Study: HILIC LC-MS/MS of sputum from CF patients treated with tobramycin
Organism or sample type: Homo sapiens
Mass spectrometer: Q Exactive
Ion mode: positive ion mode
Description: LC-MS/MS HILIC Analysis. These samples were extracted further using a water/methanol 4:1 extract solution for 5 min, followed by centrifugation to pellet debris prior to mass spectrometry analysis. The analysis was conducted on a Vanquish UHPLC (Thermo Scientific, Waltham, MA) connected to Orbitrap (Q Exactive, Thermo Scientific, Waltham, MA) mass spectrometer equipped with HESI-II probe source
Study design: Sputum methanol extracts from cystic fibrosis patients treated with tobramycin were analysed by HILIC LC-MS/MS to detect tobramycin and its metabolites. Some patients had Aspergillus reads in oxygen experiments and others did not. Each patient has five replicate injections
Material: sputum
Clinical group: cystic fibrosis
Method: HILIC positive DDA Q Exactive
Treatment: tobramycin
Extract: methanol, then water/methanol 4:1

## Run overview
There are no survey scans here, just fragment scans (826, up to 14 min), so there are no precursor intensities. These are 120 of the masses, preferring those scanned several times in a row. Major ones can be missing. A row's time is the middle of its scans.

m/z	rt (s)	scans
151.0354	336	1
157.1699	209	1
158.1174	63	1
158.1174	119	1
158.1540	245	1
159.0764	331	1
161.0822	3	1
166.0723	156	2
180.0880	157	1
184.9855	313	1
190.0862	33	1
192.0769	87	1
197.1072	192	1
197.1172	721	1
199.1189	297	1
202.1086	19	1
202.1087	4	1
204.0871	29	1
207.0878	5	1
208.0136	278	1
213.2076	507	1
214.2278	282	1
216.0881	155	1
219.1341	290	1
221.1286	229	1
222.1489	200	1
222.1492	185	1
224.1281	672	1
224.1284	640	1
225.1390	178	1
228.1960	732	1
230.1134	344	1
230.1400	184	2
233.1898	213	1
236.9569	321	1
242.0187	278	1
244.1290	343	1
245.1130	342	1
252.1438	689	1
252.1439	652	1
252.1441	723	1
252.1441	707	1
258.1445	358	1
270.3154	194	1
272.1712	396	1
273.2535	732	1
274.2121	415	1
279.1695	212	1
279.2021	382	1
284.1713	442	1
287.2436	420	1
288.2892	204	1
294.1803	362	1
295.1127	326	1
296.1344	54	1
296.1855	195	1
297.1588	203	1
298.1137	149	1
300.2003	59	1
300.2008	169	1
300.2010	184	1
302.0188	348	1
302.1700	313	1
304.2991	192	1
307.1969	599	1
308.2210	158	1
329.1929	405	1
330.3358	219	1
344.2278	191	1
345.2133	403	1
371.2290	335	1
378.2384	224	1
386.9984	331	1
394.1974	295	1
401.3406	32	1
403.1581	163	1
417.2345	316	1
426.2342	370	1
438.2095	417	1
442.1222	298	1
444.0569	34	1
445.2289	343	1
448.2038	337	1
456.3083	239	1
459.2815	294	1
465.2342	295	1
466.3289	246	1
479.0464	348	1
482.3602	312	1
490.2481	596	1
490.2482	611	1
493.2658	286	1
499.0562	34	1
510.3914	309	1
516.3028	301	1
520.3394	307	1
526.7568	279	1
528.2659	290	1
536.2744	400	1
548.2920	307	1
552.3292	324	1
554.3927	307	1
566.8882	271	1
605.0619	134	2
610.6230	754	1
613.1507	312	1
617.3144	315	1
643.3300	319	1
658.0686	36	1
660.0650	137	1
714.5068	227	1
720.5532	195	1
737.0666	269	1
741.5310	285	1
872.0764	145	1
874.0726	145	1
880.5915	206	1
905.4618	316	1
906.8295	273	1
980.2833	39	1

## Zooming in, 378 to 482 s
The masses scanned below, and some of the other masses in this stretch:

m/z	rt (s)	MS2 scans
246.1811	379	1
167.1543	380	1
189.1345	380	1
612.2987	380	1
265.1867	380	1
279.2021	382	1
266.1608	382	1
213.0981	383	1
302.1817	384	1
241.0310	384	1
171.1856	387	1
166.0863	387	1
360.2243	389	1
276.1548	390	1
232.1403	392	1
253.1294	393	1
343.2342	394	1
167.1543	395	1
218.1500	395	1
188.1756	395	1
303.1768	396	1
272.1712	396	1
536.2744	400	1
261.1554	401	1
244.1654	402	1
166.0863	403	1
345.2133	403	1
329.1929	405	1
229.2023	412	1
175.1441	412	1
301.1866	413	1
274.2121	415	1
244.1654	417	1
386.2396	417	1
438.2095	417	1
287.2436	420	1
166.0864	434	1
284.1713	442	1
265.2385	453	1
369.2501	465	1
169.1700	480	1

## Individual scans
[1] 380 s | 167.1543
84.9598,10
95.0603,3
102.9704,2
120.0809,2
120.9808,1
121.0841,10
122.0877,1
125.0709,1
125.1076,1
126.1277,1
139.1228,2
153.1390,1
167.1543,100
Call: Ion formula probably C10H19N2+.

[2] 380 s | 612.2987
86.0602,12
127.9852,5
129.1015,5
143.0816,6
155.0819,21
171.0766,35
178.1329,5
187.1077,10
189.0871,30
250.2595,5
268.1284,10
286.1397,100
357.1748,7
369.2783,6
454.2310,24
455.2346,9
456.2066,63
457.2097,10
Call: Fragments with one fitting formula: 171.0766 C7H11N2O3+, 155.0819 C7H11N2O2+, 143.0816 C6H11N2O2+, 86.0602 C4H8NO+.

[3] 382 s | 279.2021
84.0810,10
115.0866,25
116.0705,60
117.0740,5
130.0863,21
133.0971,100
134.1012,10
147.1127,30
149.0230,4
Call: Candidate ion formulas, none certain: C11H27N4O4+, score 0.62. Top candidate: [M+H]+ of C11H26N4O4. Under C11H27N4O4+: peaks explained: 147.1127 C6H15N2O2+, 133.0971 C5H13N2O2+, 130.0863 C6H12NO2+, 116.0705 C5H10NO2+, 115.0866 C5H11N2O+, 84.0810 C5H10N+.

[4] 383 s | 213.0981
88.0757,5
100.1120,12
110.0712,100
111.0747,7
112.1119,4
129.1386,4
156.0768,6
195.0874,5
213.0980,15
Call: Tentatively Histidylglycine, NC(Cc1c[nH]cn1)C(=O)NCC(=O)O or a related isomer (C8H12N4O3, [M+H]+). Likely class: Carboxylic acids and derivatives.
Peak formulas, by exact mass: 213.0980: C8H13N4O3+ (precursor); 195.0874: C8H11N4O2+ (H2O lost); 156.0768: C6H10N3O2+ (C2H3NO lost); 110.0712: C5H8N3+; 88.0757: C4H10NO+

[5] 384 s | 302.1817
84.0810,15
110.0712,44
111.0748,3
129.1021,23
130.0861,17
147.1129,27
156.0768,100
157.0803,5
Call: Candidate ion formulas, none certain: C12H24N5O4+, score 0.59. Top candidate: [M+H]+ of C12H23N5O4. Under C12H24N5O4+: assigned ions: 156.0768 C6H10N3O2+, 147.1129 C6H15N2O2+, 130.0861 C6H12NO2+, 129.1021 C6H13N2O+, 110.0712 C5H8N3+, 84.0810 C5H10N+.

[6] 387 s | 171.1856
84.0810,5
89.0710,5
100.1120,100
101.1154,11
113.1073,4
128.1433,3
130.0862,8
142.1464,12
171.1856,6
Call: C10H23N2+; most likely C10H22N2 as [M+H]+. No structure assigned.
Peak formulas, by exact mass: 171.1856: C10H23N2+ (precursor); 113.1073: C6H13N2+ (C4H10 lost); 100.1120: C6H14N+ (C4H9N lost); 84.0810: C5H10N+ (C5H13N lost)

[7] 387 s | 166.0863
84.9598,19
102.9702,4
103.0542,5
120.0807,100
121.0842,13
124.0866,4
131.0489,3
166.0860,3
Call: Tentatively Phenylalanine, NC(Cc1ccccc1)C(=O)O or a related isomer (C9H11NO2, [M+H]+).
Peak formulas, by exact mass: 166.0860: C9H12NO2+ (precursor); 120.0807: C8H10N+ (CH2O2 lost); 103.0542: C8H7+ (CH5NO2 lost)
Ranked candidates for C9H11NO2 [M+H]+: Phenylalanine, NC(Cc1ccccc1)C(=O)O 0.44; other 0.56

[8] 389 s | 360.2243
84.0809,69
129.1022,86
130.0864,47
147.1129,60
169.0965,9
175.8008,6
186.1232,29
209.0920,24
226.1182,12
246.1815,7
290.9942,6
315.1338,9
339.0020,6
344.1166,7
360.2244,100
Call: Tentatively Asn-Val-Lys, CC(C)C(NC(=O)C(N)CC(N)=O)C(=O)NC(CCCCN)C(=O)O or a related isomer (C15H29N5O5, [M+H]+). Likely class: Polypeptides.
Peak formulas, by exact mass: 360.2244: C15H30N5O5+ (precursor); 246.1815: C11H24N3O3+; 226.1182: C10H16N3O3+; 186.1232: C8H16N3O2+; 169.0965: C8H13N2O2+; 147.1129: C6H15N2O2+; 130.0864: C6H12NO2+; 129.1022: C6H13N2O+; 84.0809: C5H10N+
Ranked candidates for C15H29N5O5 [M+H]+: Asn-Val-Lys, CC(C)C(NC(=O)C(N)CC(N)=O)C(=O)NC(CCCCN)C(=O)O 0.41; valylasparagyllysine, CC(C)C(N)C(=O)NC(CC(N)=O)C(=O)NC(CCCCN)C(=O)O 0.03; other 0.56

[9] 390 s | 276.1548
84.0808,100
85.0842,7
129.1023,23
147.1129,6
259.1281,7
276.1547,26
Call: Tentatively lysylglutamic acid, NCCCCC(N)C(=O)NC(CCC(=O)O)C(=O)O or a related isomer (C11H21N3O5, [M+H]+). Likely class: Carboxylic acids and derivatives.
Peak formulas, by exact mass: 276.1547: C11H22N3O5+ (precursor); 259.1281: C11H19N2O5+ (NH3 lost); 147.1129: C6H15N2O2+; 129.1023: C6H13N2O+; 84.0808: C5H10N+

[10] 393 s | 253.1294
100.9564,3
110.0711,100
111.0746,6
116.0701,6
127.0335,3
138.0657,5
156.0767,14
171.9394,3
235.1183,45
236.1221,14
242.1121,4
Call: Tentatively Histidylproline, NC(Cc1c[nH]cn1)C(=O)N1CCCC1C(=O)O or a related isomer (C11H16N4O3, [M+H]+).
Peak formulas, by exact mass: 235.1183: C11H15N4O2+ (H2O lost); 156.0767: C6H10N3O2+ (C5H7NO lost); 138.0657: C6H8N3O+; 116.0701: C5H10NO2+; 110.0711: C5H8N3+

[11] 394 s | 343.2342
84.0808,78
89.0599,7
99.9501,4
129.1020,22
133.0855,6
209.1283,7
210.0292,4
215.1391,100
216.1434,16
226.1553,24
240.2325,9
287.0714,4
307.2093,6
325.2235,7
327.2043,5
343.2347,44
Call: Tentatively Lys-Pro-Val, CC(C)C(NC(=O)C1CCCN1C(=O)C(N)CCCCN)C(=O)O or a related isomer (C16H30N4O4, [M+H]+).
Peak formulas, by exact mass: 343.2347: C16H31N4O4+ (precursor); 325.2235: C16H29N4O3+ (H2O lost); 240.2325: C15H30NO+; 226.1553: C11H20N3O2+; 215.1391: C10H19N2O3+; 209.1283: C11H17N2O2+; 129.1020: C6H13N2O+; 84.0808: C5H10N+

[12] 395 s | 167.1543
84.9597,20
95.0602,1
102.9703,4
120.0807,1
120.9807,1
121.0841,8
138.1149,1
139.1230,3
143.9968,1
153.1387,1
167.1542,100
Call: Ion formula probably C10H19N2+.

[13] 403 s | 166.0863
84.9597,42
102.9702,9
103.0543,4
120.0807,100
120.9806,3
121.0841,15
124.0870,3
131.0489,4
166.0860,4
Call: Likely Phenylalanine, NC(Cc1ccccc1)C(=O)O (C9H11NO2, [M+H]+).
Peak formulas, by exact mass: 166.0860: C9H12NO2+ (precursor); 120.0807: C8H10N+ phenylalanine immonium
Ranked candidates for C9H11NO2 [M+H]+: Phenylalanine, NC(Cc1ccccc1)C(=O)O 0.83; other 0.17

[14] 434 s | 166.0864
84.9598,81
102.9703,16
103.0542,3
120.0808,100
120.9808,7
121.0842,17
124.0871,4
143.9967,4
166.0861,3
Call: Neutral losses: CH2O2 to 120.0808. Fragments with one fitting formula: 120.0808 C8H10N+.

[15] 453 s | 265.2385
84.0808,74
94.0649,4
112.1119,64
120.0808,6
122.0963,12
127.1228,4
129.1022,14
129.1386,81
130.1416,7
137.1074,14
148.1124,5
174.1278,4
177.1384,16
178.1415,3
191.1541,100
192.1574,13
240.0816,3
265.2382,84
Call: C15H29N4+; most likely C15H28N4 as [M+H]+. No structure assigned.
Peak formulas, by exact mass: 265.2382: C15H29N4+ (precursor); 191.1541: C12H19N2+ (C3H10N2 lost); 177.1384: C11H17N2+ (C4H12N2 lost); 148.1124: C10H14N+; 137.1074: C8H13N2+; 129.1386: C7H17N2+; 127.1228: C7H15N2+; 122.0963: C8H12N+; 120.0808: C8H10N+; 112.1119: C7H14N+; 84.0808: C5H10N+
Ranked candidates for C15H28N4 [M+H]+: NCCCNCCCCNCCCc1cccnc1 (in silico) 0.17; other 0.83

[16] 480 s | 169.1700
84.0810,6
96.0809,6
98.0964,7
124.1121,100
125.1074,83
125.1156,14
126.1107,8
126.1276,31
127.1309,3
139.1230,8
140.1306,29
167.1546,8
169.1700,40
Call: C10H21N2+; most likely C10H20N2 as [M+H]+. No structure assigned.
Peak formulas, by exact mass: 169.1700: C10H21N2+ (precursor); 139.1230: C8H15N2+ (C2H6 lost); 126.1276: C8H16N+ (C2H5N lost); 125.1074: C7H13N2+ (C3H8 lost); 124.1121: C8H14N+ (C2H7N lost); 98.0964: C6H12N+ (C4H9N lost); 96.0809: C6H10N+ (C4H11N lost); 84.0810: C5H10N+ (C5H11N lost)

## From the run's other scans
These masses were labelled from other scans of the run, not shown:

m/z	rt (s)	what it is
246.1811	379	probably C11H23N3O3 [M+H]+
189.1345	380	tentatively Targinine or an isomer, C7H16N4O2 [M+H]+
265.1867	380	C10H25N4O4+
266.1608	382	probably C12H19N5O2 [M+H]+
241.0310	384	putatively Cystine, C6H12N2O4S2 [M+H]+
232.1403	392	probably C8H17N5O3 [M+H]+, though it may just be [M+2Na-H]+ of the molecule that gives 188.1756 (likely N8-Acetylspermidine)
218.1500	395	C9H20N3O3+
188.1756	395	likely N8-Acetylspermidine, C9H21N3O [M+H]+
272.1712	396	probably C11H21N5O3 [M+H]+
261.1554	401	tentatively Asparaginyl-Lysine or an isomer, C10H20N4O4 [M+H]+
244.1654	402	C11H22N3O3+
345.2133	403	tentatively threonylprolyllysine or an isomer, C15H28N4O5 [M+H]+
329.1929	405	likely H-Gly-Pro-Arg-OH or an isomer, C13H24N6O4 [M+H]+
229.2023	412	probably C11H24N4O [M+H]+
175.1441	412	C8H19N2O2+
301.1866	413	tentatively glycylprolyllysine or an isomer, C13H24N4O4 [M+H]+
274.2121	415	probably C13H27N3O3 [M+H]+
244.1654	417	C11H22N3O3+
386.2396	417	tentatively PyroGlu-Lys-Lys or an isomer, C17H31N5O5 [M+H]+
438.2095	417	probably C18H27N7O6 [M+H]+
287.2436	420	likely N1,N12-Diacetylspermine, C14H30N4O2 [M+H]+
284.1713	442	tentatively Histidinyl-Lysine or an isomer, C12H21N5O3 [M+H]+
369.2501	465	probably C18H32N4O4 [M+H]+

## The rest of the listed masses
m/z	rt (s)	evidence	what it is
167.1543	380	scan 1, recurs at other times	tentatively C10H19N2+ (perhaps background, or a peak's tail)
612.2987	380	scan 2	unknown
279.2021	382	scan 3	unknown
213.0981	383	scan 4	tentatively Histidylglycine or an isomer, C8H12N4O3 [M+H]+
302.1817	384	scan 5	unknown
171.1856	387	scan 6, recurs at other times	probably C10H22N2 [M+H]+ (perhaps background, or a peak's tail)
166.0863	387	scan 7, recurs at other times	tentatively Phenylalanine or an isomer, C9H11NO2 [M+H]+ (perhaps background, or a peak's tail)
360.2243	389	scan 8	tentatively Asn-Val-Lys or an isomer, C15H29N5O5 [M+H]+
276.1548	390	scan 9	tentatively lysylglutamic acid or an isomer, C11H21N3O5 [M+H]+
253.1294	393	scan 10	tentatively Histidylproline or an isomer, C11H16N4O3 [M+H]+
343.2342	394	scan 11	tentatively Lys-Pro-Val or an isomer, C16H30N4O4 [M+H]+
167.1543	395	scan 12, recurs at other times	tentatively C10H19N2+ (perhaps background, or a peak's tail)
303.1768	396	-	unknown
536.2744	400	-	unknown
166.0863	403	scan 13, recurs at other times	likely Phenylalanine, C9H11NO2 [M+H]+ (perhaps background, or a peak's tail)
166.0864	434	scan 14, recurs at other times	unknown (perhaps background, or a peak's tail)
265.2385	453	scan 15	probably C15H28N4 [M+H]+
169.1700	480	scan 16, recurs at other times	probably C10H20N2 [M+H]+ (perhaps background, or a peak's tail)